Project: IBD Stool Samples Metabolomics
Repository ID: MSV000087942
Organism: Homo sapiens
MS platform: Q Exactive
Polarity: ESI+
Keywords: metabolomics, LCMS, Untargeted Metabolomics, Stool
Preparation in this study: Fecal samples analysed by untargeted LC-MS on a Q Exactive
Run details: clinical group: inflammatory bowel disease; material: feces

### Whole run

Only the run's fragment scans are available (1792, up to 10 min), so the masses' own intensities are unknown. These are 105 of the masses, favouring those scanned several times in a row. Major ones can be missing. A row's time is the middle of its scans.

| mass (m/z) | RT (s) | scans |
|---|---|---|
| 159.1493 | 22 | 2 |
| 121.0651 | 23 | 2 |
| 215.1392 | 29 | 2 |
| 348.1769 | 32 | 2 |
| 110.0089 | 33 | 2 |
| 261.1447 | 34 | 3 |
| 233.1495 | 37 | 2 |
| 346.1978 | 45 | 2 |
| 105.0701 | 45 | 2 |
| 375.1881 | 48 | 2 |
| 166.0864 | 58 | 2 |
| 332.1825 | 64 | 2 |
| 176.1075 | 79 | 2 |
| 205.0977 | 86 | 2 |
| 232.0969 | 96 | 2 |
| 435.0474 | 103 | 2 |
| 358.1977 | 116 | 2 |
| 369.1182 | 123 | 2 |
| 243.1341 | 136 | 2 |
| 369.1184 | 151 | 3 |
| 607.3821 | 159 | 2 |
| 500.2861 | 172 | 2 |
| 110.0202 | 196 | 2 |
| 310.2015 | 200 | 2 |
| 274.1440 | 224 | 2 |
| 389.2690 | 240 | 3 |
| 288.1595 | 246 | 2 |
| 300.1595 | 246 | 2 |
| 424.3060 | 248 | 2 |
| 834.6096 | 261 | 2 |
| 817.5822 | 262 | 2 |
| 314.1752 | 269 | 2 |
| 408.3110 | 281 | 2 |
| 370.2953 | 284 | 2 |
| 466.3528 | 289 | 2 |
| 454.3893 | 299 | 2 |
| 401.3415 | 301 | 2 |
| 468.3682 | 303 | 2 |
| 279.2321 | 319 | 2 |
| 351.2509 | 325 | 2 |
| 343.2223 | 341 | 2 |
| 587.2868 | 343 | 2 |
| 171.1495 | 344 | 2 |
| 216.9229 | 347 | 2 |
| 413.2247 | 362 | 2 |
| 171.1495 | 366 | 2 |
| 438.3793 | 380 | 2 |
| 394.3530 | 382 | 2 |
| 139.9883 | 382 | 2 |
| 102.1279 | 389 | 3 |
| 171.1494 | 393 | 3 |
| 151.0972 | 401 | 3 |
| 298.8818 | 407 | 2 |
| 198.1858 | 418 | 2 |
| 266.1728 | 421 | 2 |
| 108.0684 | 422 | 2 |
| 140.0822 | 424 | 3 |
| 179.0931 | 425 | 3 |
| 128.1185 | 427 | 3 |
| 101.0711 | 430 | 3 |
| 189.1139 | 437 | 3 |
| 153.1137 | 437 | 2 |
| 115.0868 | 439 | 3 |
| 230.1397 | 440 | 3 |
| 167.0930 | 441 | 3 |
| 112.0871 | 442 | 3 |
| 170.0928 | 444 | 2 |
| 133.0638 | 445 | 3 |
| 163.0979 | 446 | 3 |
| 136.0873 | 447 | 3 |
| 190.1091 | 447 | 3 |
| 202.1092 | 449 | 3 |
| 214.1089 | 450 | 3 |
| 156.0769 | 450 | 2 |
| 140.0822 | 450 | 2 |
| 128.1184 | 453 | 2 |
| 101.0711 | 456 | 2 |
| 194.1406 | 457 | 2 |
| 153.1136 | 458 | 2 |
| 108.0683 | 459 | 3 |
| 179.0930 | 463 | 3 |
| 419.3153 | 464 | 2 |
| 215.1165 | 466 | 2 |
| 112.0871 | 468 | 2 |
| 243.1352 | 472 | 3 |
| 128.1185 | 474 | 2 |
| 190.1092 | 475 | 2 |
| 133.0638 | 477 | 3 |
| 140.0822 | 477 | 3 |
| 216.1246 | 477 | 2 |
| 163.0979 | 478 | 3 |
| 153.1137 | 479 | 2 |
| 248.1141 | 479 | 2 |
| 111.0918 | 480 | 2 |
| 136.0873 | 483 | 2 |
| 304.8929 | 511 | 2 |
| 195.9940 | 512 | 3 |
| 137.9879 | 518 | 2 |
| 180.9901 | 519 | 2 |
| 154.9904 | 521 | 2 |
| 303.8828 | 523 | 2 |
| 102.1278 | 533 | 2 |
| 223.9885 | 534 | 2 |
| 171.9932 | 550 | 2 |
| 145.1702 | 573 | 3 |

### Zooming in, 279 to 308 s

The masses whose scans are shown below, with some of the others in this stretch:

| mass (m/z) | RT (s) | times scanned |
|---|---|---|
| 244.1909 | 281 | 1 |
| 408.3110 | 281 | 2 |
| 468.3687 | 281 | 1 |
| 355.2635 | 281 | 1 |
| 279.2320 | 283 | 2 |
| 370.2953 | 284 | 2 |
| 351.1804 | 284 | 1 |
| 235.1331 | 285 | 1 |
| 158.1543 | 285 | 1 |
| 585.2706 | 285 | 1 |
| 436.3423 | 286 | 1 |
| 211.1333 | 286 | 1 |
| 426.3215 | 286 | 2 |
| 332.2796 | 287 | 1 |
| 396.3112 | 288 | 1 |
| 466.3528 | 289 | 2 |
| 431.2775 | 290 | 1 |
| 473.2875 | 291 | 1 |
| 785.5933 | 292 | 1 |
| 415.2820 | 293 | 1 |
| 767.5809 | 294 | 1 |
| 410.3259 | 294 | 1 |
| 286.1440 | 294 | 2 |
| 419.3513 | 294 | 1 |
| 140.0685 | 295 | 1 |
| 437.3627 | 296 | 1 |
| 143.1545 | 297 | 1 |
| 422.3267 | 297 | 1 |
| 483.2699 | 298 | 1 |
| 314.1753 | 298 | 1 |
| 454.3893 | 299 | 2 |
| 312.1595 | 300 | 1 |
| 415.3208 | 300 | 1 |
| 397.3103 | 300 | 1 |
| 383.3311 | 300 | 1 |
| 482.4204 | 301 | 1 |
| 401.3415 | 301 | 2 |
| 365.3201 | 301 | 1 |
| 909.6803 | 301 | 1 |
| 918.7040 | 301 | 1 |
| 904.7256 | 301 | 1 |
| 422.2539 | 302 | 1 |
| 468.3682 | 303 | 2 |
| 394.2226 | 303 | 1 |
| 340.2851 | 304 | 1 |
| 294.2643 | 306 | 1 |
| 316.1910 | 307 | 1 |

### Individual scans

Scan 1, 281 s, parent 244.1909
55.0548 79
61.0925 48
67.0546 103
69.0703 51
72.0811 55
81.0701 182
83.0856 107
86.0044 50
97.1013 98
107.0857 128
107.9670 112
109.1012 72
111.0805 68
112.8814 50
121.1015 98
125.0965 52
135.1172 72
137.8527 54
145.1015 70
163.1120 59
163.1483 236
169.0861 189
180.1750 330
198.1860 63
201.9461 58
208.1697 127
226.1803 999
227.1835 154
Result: Ion C13H26NO3+, likely [M+H]+ of C13H25NO3; structure open. Class: Fatty Acyls.
Peak formulas, by exact mass:
  55.0548 C4H7+ (C9H19NO3 lost)
  67.0546 C5H7+ (C8H19NO3 lost)
  69.0703 C5H9+ (C8H17NO3 lost)
  72.0811 C4H10N+ (C9H16O3 lost)
  81.0701 C6H9+ (C7H17NO3 lost)
  83.0856 C6H11+ (C7H15NO3 lost)
  97.1013 C7H13+ (C6H13NO3 lost)
  107.0857 C8H11+
  109.1012 C8H13+ (C5H13NO3 lost)
  111.0805 C7H11O+ (C6H15NO2 lost)
  121.1015 C9H13+
  125.0965 C8H13O+ (C5H13NO2 lost)
  135.1172 C10H15+
  145.1015 C11H13+
  163.1120 C11H15O+
  163.1483 C12H19+
  180.1750 C12H22N+ (CH2O2 + H2O lost)
  198.1860 C12H24NO+ (CH2O2 lost)
  208.1697 C13H22NO+ (2 H2O lost)
  226.1803 C13H24NO2+ (H2O lost)
Possible structures for C13H25NO3 [M+H]+ (probability):
  13-amino-13-oxotridecanoic acid, NC(=O)CCCCCCCCCCCC(=O)O (in silico), p=21%
  something else, p=79%

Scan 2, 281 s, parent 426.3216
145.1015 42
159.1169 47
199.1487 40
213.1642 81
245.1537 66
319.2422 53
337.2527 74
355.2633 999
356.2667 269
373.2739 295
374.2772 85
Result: [M+NH4]+, C24H40O5, CC(CCC(=O)O)C1CCC2C3C(O)CC4CC(O)CCC4(C)C3CC(O)C12C, cholic acid [level 2] Stereochemistry is not determined. (Steroids and steroid derivatives).
Peak formulas, by exact mass:
  145.1015 C11H13+
  159.1169 C12H15+
  199.1487 C15H19+
  213.1642 C16H21+
  337.2527 C24H33O+
  355.2633 C24H35O2+
  373.2739 C24H37O3+ (2 H2O + NH3 lost)

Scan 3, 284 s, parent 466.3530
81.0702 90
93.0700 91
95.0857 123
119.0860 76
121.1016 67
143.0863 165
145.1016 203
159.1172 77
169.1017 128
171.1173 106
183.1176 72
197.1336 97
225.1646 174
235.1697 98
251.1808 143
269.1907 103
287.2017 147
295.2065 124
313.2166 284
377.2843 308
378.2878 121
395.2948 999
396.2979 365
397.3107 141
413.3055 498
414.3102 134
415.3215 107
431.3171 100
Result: Ion C27H48NO5+, likely [M+NH4]+ of C27H44O5; structure open. Class: Steroids and steroid derivatives.
Peak formulas, by exact mass:
  81.0702 C6H9+
  93.0700 C7H9+
  95.0857 C7H11+
  119.0860 C9H11+
  121.1016 C9H13+
  143.0863 C11H11+
  145.1016 C11H13+
  159.1172 C12H15+
  169.1017 C13H13+
  171.1173 C13H15+
  183.1176 C14H15+
  197.1336 C15H17+
  225.1646 C17H21+
  235.1697 C15H23O2+
  251.1808 C19H23+
  377.2843 C27H37O+
  395.2948 C27H39O2+
  413.3055 C27H41O3+ (2 H2O + NH3 lost)
  431.3171 C27H43O4+ (H2O + NH3 lost)
Possible structures for C27H44O5 [M+NH4]+ (probability):
  3alpha,12alpha-Dihydroxy-7-oxo-5beta-cholestan-26-oic acid, CC(CCCC(C)C1CCC2C3C(=O)CC4CC(O)CCC4(C)C3CC(O)C12C)C(=O)O, p=15%
  CC1(C)CCC(C(C)(O)C2CCC3(O)C4=CCC5CC(O)C(O)CC5(C)C4CCC23C)O1, p=4%
  something else, p=81%

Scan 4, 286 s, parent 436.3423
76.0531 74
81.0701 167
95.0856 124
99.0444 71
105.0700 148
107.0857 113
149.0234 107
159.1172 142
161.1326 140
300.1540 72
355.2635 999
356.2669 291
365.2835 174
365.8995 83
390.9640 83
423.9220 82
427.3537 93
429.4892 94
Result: Composition C26H46NO4+; not identified further. Class: Steroids and steroid derivatives.
Peak formulas, by exact mass:
  81.0701 C6H9+
  95.0856 C7H11+
  99.0444 C5H7O2+
  105.0700 C8H9+
  107.0857 C8H11+
  149.0234 C8H5O3+
  159.1172 C12H15+
  161.1326 C12H17+
  355.2635 C24H35O2+
  365.2835 C26H37O+

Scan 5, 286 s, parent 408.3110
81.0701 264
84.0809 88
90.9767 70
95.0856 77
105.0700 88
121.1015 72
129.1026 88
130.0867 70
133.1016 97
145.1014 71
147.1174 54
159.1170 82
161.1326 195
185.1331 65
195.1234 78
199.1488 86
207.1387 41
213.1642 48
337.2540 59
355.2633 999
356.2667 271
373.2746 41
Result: Composition C24H42NO4+; not identified further. Class: Steroids and steroid derivatives.
Peak formulas, by exact mass:
  81.0701 C6H9+
  95.0856 C7H11+
  105.0700 C8H9+
  121.1015 C9H13+
  133.1016 C10H13+
  145.1014 C11H13+
  147.1174 C11H15+
  159.1170 C12H15+
  161.1326 C12H17+
  185.1331 C14H17+
  199.1488 C15H19+
  207.1387 C13H19O2+
  213.1642 C16H21+
  337.2540 C24H33O+
  355.2633 C24H35O2+ (2 H2O + NH3 lost)
  373.2746 C24H37O3+ (H2O + NH3 lost)

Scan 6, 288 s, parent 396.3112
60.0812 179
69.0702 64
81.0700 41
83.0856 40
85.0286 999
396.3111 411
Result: Composition C23H42NO4+; not identified further. Class: Fatty Acyls.
Peak formulas, by exact mass:
  60.0812 C3H10N+
  69.0702 C5H9+
  81.0700 C6H9+
  83.0856 C6H11+
  85.0286 C4H5O2+
  396.3111 C23H42NO4+ precursor

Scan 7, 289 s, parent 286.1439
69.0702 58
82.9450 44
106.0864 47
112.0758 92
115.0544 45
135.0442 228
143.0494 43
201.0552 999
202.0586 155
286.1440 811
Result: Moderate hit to Piperine, N1(C(=O)C=CC=Cc2ccc3c(c2)OCO3)CCCCC1; C17H19NO3 as [M+H]+. The formula is firmer than the structure. Compound class: Alkaloids and derivatives.
Peak formulas, by exact mass:
  112.0758 C6H10NO+ (C11H10O2 lost)
  115.0544 C9H7+ (C8H13NO3 lost)
  135.0442 C8H7O2+ (C9H13NO lost)
  143.0494 C10H7O+ (C7H13NO2 lost)
  201.0552 C12H9O3+ (C5H11N lost)
  286.1440 C17H20NO3+ precursor

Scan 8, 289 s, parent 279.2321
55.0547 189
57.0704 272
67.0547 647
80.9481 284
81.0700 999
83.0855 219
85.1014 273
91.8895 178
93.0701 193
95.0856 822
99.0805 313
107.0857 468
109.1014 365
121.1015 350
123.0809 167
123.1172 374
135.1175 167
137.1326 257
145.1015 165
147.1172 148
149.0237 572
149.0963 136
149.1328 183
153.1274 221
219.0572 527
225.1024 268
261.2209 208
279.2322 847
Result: Composition C18H31O2+; not identified further. Class: Fatty Acyls.
Peak formulas, by exact mass:
  55.0547 C4H7+
  57.0704 C4H9+
  67.0547 C5H7+
  81.0700 C6H9+ (C12H22O2 lost)
  83.0855 C6H11+ (C12H20O2 lost)
  85.1014 C6H13+ (C12H18O2 lost)
  93.0701 C7H9+ (C11H22O2 lost)
  95.0856 C7H11+ (C11H20O2 lost)
  99.0805 C6H11O+ (C12H20O lost)
  107.0857 C8H11+ (C10H20O2 lost)
  109.1014 C8H13+ (C10H18O2 lost)
  121.1015 C9H13+ (C9H18O2 lost)
  123.0809 C8H11O+ (C10H20O lost)
  123.1172 C9H15+ (C9H16O2 lost)
  135.1175 C10H15+ (C8H16O2 lost)
  137.1326 C10H17+ (C8H14O2 lost)
  145.1015 C11H13+
  147.1172 C11H15+ (C7H16O2 lost)
  149.0963 C10H13O+ (C8H18O lost)
  149.1328 C11H17+ (C7H14O2 lost)
  153.1274 C10H17O+ (C8H14O lost)
  261.2209 C18H29O+ (H2O lost)
  279.2322 C18H31O2+ precursor

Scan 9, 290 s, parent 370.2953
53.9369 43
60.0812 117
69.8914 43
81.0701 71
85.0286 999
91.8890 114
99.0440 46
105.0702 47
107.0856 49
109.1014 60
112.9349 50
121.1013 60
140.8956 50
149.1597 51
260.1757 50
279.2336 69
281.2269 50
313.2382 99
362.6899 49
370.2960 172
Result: Composition C21H40NO4+; not identified further.
Peak formulas, by exact mass:
  60.0812 C3H10N+
  81.0701 C6H9+
  85.0286 C4H5O2+
  99.0440 C5H7O2+
  105.0702 C8H9+
  107.0856 C8H11+
  109.1014 C8H13+
  121.1013 C9H13+
  281.2269 C21H29+
  313.2382 C18H33O4+ (C3H7N lost)
  370.2960 C21H40NO4+ precursor

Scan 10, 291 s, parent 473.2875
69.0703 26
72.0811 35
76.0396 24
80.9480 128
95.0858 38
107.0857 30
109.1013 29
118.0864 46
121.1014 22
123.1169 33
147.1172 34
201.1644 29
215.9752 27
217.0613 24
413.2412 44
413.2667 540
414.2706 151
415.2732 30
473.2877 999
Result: Ion C26H42NaO6+, likely [M+Na]+ of C26H42O6; structure open.
Peak formulas, by exact mass:
  69.0703 C5H9+
  95.0858 C7H11+
  107.0857 C8H11+
  109.1013 C8H13+
  121.1014 C9H13+
  123.1169 C9H15+
  147.1172 C11H15+
  201.1644 C15H21+
  413.2667 C24H38NaO4+ (C2H4O2 lost)
  473.2877 C26H42NaO6+ precursor

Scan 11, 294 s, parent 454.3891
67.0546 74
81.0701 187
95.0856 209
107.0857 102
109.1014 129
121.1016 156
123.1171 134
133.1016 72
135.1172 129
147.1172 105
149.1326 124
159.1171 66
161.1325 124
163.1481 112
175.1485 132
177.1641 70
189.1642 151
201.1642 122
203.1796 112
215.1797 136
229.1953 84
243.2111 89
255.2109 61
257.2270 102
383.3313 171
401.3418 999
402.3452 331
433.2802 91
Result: Ion C27H52NO4+, likely [M+NH4]+ of C27H48O4; structure open. Class: Steroids and steroid derivatives.
Peak formulas, by exact mass:
  67.0546 C5H7+
  81.0701 C6H9+
  95.0856 C7H11+
  107.0857 C8H11+
  109.1014 C8H13+
  121.1016 C9H13+
  123.1171 C9H15+
  133.1016 C10H13+
  135.1172 C10H15+
  147.1172 C11H15+
  149.1326 C11H17+
  159.1171 C12H15+
  161.1325 C12H17+
  163.1481 C12H19+
  175.1485 C13H19+
  177.1641 C13H21+
  189.1642 C14H21+
  201.1642 C15H21+
  203.1796 C15H23+
  215.1797 C16H23+
  229.1953 C17H25+
  243.2111 C18H27+
  383.3313 C27H43O+
  401.3418 C27H45O2+ (2 H2O + NH3 lost)

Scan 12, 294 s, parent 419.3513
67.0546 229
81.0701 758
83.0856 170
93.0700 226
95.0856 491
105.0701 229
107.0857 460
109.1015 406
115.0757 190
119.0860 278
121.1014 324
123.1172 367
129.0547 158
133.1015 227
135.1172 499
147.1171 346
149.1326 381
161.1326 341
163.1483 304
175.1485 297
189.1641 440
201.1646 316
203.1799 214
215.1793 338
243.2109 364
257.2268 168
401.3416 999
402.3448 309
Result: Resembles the [M+H-H2O]+ spectrum of 24(S)-hydroxycholesterol (CC(C)C(O)CCC(C)C1CCC2C3CC=C4CC(O)CCC4(C)C3CCC12C, m/z 385.3465); the precursor differs by +H2O2. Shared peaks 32, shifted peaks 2. Ion formula C27H47O3+. Reads as two hydroxyls across a double bond. The link is tentative.
Peak formulas, by exact mass:
  67.0546 C5H7+
  81.0701 C6H9+
  83.0856 C6H11+
  93.0700 C7H9+
  95.0856 C7H11+
  105.0701 C8H9+
  107.0857 C8H11+
  109.1015 C8H13+
  115.0757 C6H11O2+
  119.0860 C9H11+
  121.1014 C9H13+
  123.1172 C9H15+
  133.1015 C10H13+
  135.1172 C10H15+
  147.1171 C11H15+
  149.1326 C11H17+
  161.1326 C12H17+
  163.1483 C12H19+
  175.1485 C13H19+
  189.1641 C14H21+
  201.1646 C15H21+
  203.1799 C15H23+
  215.1793 C16H23+
  257.2268 C19H29+ (C8H18O3 lost)
  401.3416 C27H45O2+ (H2O lost)

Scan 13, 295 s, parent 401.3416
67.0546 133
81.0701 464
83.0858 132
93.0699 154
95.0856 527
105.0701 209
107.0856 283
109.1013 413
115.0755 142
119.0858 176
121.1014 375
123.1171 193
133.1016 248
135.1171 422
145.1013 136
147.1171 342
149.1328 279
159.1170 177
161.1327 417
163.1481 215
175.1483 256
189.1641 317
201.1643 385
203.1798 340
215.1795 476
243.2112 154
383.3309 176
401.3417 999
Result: Appears at about the same time as scan 11, and together they fit one molecule, C27H48O4, as [M+NH4]+ there and [M+H-2H2O]+ here. The ion is then C27H45O2+.
Peak formulas, by exact mass:
  67.0546 C5H7+
  81.0701 C6H9+
  83.0858 C6H11+
  93.0699 C7H9+
  95.0856 C7H11+
  105.0701 C8H9+
  107.0856 C8H11+
  109.1013 C8H13+
  115.0755 C6H11O2+
  119.0858 C9H11+
  121.1014 C9H13+
  123.1171 C9H15+
  133.1016 C10H13+
  135.1171 C10H15+
  145.1013 C11H13+
  147.1171 C11H15+
  149.1328 C11H17+
  159.1170 C12H15+
  161.1327 C12H17+
  163.1481 C12H19+
  175.1483 C13H19+
  189.1641 C14H21+
  201.1643 C15H21+
  203.1798 C15H23+ (C12H22O2 lost)
  215.1795 C16H23+ (C11H22O2 lost)
  383.3309 C27H43O+ (H2O lost)
  401.3417 C27H45O2+ precursor

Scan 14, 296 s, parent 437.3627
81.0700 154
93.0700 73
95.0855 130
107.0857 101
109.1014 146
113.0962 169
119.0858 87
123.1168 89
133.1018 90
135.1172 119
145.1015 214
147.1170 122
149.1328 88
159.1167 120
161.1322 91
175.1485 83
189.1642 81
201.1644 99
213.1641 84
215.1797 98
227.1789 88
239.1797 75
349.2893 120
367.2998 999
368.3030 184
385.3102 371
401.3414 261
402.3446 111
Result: Ion C27H49O4+, likely [M+H]+ of C27H48O4; structure open. Class: Steroids and steroid derivatives.
Peak formulas, by exact mass:
  81.0700 C6H9+
  93.0700 C7H9+
  95.0855 C7H11+
  107.0857 C8H11+
  109.1014 C8H13+
  113.0962 C7H13O+
  119.0858 C9H11+
  123.1168 C9H15+
  133.1018 C10H13+
  135.1172 C10H15+
  145.1015 C11H13+
  147.1170 C11H15+
  149.1328 C11H17+
  159.1167 C12H15+
  161.1322 C12H17+
  175.1485 C13H19+
  189.1642 C14H21+
  201.1644 C15H21+
  213.1641 C16H21+
  215.1797 C16H23+
  227.1789 C17H23+
  239.1797 C18H23+
  349.2893 C26H37+
  367.2998 C26H39O+
  385.3102 C26H41O2+
  401.3414 C27H45O2+ (2 H2O lost)

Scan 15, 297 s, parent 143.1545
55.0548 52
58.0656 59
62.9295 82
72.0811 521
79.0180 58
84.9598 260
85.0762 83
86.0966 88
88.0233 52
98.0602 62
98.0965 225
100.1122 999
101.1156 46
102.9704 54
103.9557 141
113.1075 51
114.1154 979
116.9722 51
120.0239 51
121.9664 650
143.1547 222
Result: Composition C8H19N2+; not identified further.
Peak formulas, by exact mass:
  55.0548 C4H7+ (C4H12N2 lost)
  58.0656 C3H8N+ (C5H11N lost)
  72.0811 C4H10N+ (C4H9N lost)
  85.0762 C4H9N2+ (C4H10 lost)
  86.0966 C5H12N+ (C3H7N lost)
  98.0965 C6H12N+ (C2H7N lost)
  100.1122 C6H14N+ (C2H5N lost)
  113.1075 C6H13N2+ (C2H6 lost)
  143.1547 C8H19N2+ precursor

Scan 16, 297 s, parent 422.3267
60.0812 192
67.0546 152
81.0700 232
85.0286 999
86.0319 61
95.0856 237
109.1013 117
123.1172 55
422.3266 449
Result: Composition C25H44NO4+; not identified further. Class: Fatty Acyls.
Peak formulas, by exact mass:
  60.0812 C3H10N+
  67.0546 C5H7+
  81.0700 C6H9+
  85.0286 C4H5O2+
  95.0856 C7H11+
  109.1013 C8H13+
  123.1172 C9H15+
  422.3266 C25H44NO4+ precursor

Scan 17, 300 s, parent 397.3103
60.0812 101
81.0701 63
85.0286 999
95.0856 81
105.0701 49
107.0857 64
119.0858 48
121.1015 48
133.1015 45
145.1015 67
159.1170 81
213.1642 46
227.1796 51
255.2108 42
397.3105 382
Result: Composition C27H41O2+; not identified further.
Peak formulas, by exact mass:
  81.0701 C6H9+
  85.0286 C4H5O2+
  95.0856 C7H11+
  105.0701 C8H9+
  107.0857 C8H11+
  119.0858 C9H11+
  121.1015 C9H13+
  133.1015 C10H13+
  145.1015 C11H13+
  159.1170 C12H15+
  213.1642 C16H21+ (C11H20O2 lost)
  227.1796 C17H23+ (C10H18O2 lost)
  255.2108 C19H27+ (C8H14O2 lost)
  397.3105 C27H41O2+ precursor

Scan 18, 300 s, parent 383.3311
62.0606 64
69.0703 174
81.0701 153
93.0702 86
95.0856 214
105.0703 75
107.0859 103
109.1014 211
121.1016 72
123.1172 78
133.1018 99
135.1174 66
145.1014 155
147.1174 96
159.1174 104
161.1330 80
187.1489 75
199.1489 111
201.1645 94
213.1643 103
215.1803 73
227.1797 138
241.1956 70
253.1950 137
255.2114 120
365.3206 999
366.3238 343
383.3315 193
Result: Composition C27H43O+; not identified further. Class: Steroids and steroid derivatives.
Peak formulas, by exact mass:
  69.0703 C5H9+
  81.0701 C6H9+
  93.0702 C7H9+
  95.0856 C7H11+
  105.0703 C8H9+
  107.0859 C8H11+
  109.1014 C8H13+
  121.1016 C9H13+
  123.1172 C9H15+
  133.1018 C10H13+
  135.1174 C10H15+
  145.1014 C11H13+
  147.1174 C11H15+
  159.1174 C12H15+
  161.1330 C12H17+
  187.1489 C14H19+ (C13H24O lost)
  199.1489 C15H19+ (C12H24O lost)
  201.1645 C15H21+ (C12H22O lost)
  213.1643 C16H21+ (C11H22O lost)
  215.1803 C16H23+ (C11H20O lost)
  227.1797 C17H23+ (C10H20O lost)
  241.1956 C18H25+ (C9H18O lost)
  253.1950 C19H25+ (C8H18O lost)
  255.2114 C19H27+ (C8H16O lost)
  365.3206 C27H41+ (H2O lost)
  383.3315 C27H43O+ precursor

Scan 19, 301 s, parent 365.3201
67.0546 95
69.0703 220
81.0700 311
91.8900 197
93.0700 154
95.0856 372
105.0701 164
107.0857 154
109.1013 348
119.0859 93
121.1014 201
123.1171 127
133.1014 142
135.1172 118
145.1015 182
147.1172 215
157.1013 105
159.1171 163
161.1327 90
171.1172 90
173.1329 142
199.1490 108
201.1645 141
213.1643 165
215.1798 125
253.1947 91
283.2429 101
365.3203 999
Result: Composition C27H41+; not identified further. Class: Steroids and steroid derivatives.
Peak formulas, by exact mass:
  67.0546 C5H7+
  69.0703 C5H9+
  81.0700 C6H9+
  93.0700 C7H9+
  95.0856 C7H11+
  105.0701 C8H9+
  107.0857 C8H11+
  109.1013 C8H13+
  119.0859 C9H11+
  121.1014 C9H13+
  123.1171 C9H15+
  133.1014 C10H13+
  135.1172 C10H15+
  145.1015 C11H13+
  147.1172 C11H15+
  157.1013 C12H13+
  159.1171 C12H15+
  161.1327 C12H17+
  171.1172 C13H15+ (C14H26 lost)
  173.1329 C13H17+ (C14H24 lost)
  199.1490 C15H19+ (C12H22 lost)
  201.1645 C15H21+ (C12H20 lost)
  213.1643 C16H21+ (C11H20 lost)
  215.1798 C16H23+ (C11H18 lost)
  253.1947 C19H25+ (C8H16 lost)
  283.2429 C21H31+ (C6H10 lost)
  365.3203 C27H41+ precursor
Possible structures for C27H44O2 [M+H-2H2O]+ (probability):
  CC(C)=CCCC(C)C1CCC2C3C(O)C=C4CC(O)CCC4(C)C3CCC12C, p=9%
  cholesta-5,7-dien-3beta,25-diol, CC(CCCC(C)(C)O)C1CCC2C3=CC=C4CC(O)CCC4(C)C3CCC21C, p=4%
  something else, p=87%

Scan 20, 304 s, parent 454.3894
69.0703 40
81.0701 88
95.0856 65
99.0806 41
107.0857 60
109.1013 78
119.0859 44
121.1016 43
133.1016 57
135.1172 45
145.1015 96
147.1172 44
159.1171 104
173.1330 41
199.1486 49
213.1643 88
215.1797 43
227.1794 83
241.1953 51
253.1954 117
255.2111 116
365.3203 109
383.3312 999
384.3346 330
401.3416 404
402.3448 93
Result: 5beta-cholestane-3alpha,7alpha,12alpha,26-tetrol, CC(CO)CCCC(C)C1CCC2C3C(O)CC4CC(O)CCC4(C)C3CC(O)C12C or a close isomer (C27H48O4, [M+NH4]+). Class: Steroids and steroid derivatives.
Peak formulas, by exact mass:
  69.0703 C5H9+
  81.0701 C6H9+
  95.0856 C7H11+
  99.0806 C6H11O+
  107.0857 C8H11+
  109.1013 C8H13+
  119.0859 C9H11+
  121.1016 C9H13+
  133.1016 C10H13+
  135.1172 C10H15+
  145.1015 C11H13+
  147.1172 C11H15+
  159.1171 C12H15+
  173.1330 C13H17+
  199.1486 C15H19+
  213.1643 C16H21+
  215.1797 C16H23+
  227.1794 C17H23+
  241.1953 C18H25+
  365.3203 C27H41+
  383.3312 C27H43O+
  401.3416 C27H45O2+ (2 H2O + NH3 lost)
Possible structures for C27H48O4 [M+NH4]+ (probability):
  5beta-cholestane-3alpha,7alpha,12alpha,26-tetrol, CC(CO)CCCC(C)C1CCC2C3C(O)CC4CC(O)CCC4(C)C3CC(O)C12C, p=42%
  5beta-Cholestane-3alpha,7alpha,12alpha,23-tetrol, CC(C)CC(O)CC(C)C1CCC2C3C(O)CC4CC(O)CCC4(C)C3CC(O)C12C, p=5%
  Cholestane-3,7,12,25-tetrol, CC(CCCC(C)(C)O)C1CCC2C3C(O)CC4CC(O)CCC4(C)C3CC(O)C12C, p=4%
  5alpha-Cholestane-3alpha,7alpha,16alpha,26-tetrol, CC(CO)CCCC(C)C1C(O)CC2C3C(O)CC4CC(O)CCC4(C)C3CCC21C, p=4%
  5beta-cholestane-3alpha,7alpha,12alpha,24-tetrol, CC(C)C(O)CCC(C)C1CCC2C3C(O)CC4CC(O)CCC4(C)C3CC(O)C12C, p=3%
  something else, p=42%

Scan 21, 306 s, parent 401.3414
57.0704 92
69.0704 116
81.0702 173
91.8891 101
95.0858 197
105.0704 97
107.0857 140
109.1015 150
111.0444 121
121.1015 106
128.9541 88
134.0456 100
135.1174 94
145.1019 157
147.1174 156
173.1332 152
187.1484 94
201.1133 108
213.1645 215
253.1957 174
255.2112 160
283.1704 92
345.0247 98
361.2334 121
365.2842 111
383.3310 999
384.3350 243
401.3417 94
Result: Comes out with scan 20, and together they fit one molecule, C27H48O4, as [M+NH4]+ there and [M+H-2H2O]+ here. The ion is then C27H45O2+.
Peak formulas, by exact mass:
  57.0704 C4H9+
  69.0704 C5H9+
  81.0702 C6H9+
  95.0858 C7H11+
  105.0704 C8H9+
  107.0857 C8H11+
  109.1015 C8H13+
  111.0444 C6H7O2+
  121.1015 C9H13+
  135.1174 C10H15+
  145.1019 C11H13+
  147.1174 C11H15+
  173.1332 C13H17+
  187.1484 C14H19+
  213.1645 C16H21+ (C11H24O2 lost)
  255.2112 C19H27+ (C8H18O2 lost)
  383.3310 C27H43O+ (H2O lost)
  401.3417 C27H45O2+ precursor

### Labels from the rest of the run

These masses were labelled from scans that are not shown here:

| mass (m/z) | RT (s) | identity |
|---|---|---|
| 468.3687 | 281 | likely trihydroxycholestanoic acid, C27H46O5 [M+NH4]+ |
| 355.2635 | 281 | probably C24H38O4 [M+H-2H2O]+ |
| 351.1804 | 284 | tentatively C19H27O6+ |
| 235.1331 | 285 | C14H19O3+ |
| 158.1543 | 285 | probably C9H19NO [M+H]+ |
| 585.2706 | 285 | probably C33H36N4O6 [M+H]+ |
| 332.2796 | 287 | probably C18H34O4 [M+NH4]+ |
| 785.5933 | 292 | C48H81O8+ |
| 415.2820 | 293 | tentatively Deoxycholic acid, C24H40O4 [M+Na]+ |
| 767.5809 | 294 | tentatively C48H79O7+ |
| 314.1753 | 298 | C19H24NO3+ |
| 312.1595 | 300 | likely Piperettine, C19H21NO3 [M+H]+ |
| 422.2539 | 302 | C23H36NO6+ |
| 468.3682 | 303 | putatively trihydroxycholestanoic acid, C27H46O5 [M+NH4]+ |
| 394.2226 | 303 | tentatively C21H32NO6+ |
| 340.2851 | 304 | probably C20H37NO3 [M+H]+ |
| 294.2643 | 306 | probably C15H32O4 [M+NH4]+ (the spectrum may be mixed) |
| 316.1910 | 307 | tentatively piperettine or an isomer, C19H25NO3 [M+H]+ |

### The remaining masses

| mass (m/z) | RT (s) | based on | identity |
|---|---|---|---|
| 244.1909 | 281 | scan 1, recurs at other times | probably C13H25NO3 [M+H]+ (perhaps background, or a peak's tail) |
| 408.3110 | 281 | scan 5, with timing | probably [M+NH4]+ of the molecule that gives 355.2635 (C24H38O4) |
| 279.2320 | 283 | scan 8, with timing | probably [M+H-2H2O]+ of the molecule that gives 332.2796 (C18H34O4) |
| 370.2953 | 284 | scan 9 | C21H40NO4+ |
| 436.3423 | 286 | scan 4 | C26H46NO4+ |
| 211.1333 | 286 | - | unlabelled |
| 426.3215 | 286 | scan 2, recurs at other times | putatively cholic acid, C24H40O5 [M+NH4]+ (perhaps background, or a peak's tail) |
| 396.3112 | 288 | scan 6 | C23H42NO4+ |
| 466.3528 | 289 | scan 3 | probably C27H44O5 [M+NH4]+ |
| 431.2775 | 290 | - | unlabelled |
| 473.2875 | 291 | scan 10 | probably C26H42O6 [M+Na]+ |
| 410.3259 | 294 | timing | probably [M+NH4]+ of the molecule that gives 415.2820 (tentatively Deoxycholic acid) |
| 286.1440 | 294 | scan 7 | tentatively Piperine or an isomer, C17H19NO3 [M+H]+ |
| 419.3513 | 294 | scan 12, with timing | probably [M+H-H2O]+ of the molecule that gives 437.3627 (C27H48O4) |
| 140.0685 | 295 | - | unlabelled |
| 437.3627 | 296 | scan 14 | probably C27H48O4 [M+H]+ |
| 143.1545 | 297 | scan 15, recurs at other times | C8H19N2+ (perhaps background, or a peak's tail) |
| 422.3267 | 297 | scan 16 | C25H44NO4+ |
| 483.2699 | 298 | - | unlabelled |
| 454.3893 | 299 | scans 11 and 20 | 5beta-cholestane-3alpha,7alpha,12alpha,26-tetrol or an isomer, C27H48O4 [M+NH4]+ |
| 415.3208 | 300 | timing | probably [M+H-2H2O]+ of the molecule that gives 468.3682 (putatively trihydroxycholestanoic acid) |
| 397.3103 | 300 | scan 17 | C27H41O2+ |
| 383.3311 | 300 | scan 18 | C27H43O+ |
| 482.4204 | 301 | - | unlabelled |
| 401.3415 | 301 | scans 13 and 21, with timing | probably [M+H-2H2O]+ of the molecule that gives 454.3893 (C27H48O4) |
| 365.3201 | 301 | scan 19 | C27H41+ |
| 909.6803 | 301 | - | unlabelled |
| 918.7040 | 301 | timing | probably [2M+NH4]+ of the molecule that gives 468.3682 (putatively trihydroxycholestanoic acid) |
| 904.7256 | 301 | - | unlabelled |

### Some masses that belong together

- At 281 s, 2 masses probably come from one molecule, C24H38O4: 355.2635 [M+H-2H2O]+ and 408.3110 [M+NH4]+.
- At 287 s, 2 masses probably come from one molecule, C18H34O4: 332.2796 [M+NH4]+ and 279.2320 [M+H-2H2O]+.
- At 293 s, 2 masses probably come from one molecule, tentatively Deoxycholic acid (C24H40O4): 415.2820 [M+Na]+ and 410.3259 [M+NH4]+.
- At 296 s, 2 masses probably come from one molecule, C27H48O4: 437.3627 [M+H]+ and 419.3513 [M+H-H2O]+.
- At 299 s, 2 masses probably come from one molecule, 5beta-cholestane-3alpha,7alpha,12alpha,26-tetrol or an isomer (C27H48O4): 454.3893 [M+NH4]+ and 401.3415 [M+H-2H2O]+.
- At 303 s, 3 masses probably come from one molecule, putatively trihydroxycholestanoic acid (C27H46O5): 468.3682 [M+NH4]+, 415.3208 [M+H-2H2O]+ and 918.7040 [2M+NH4]+.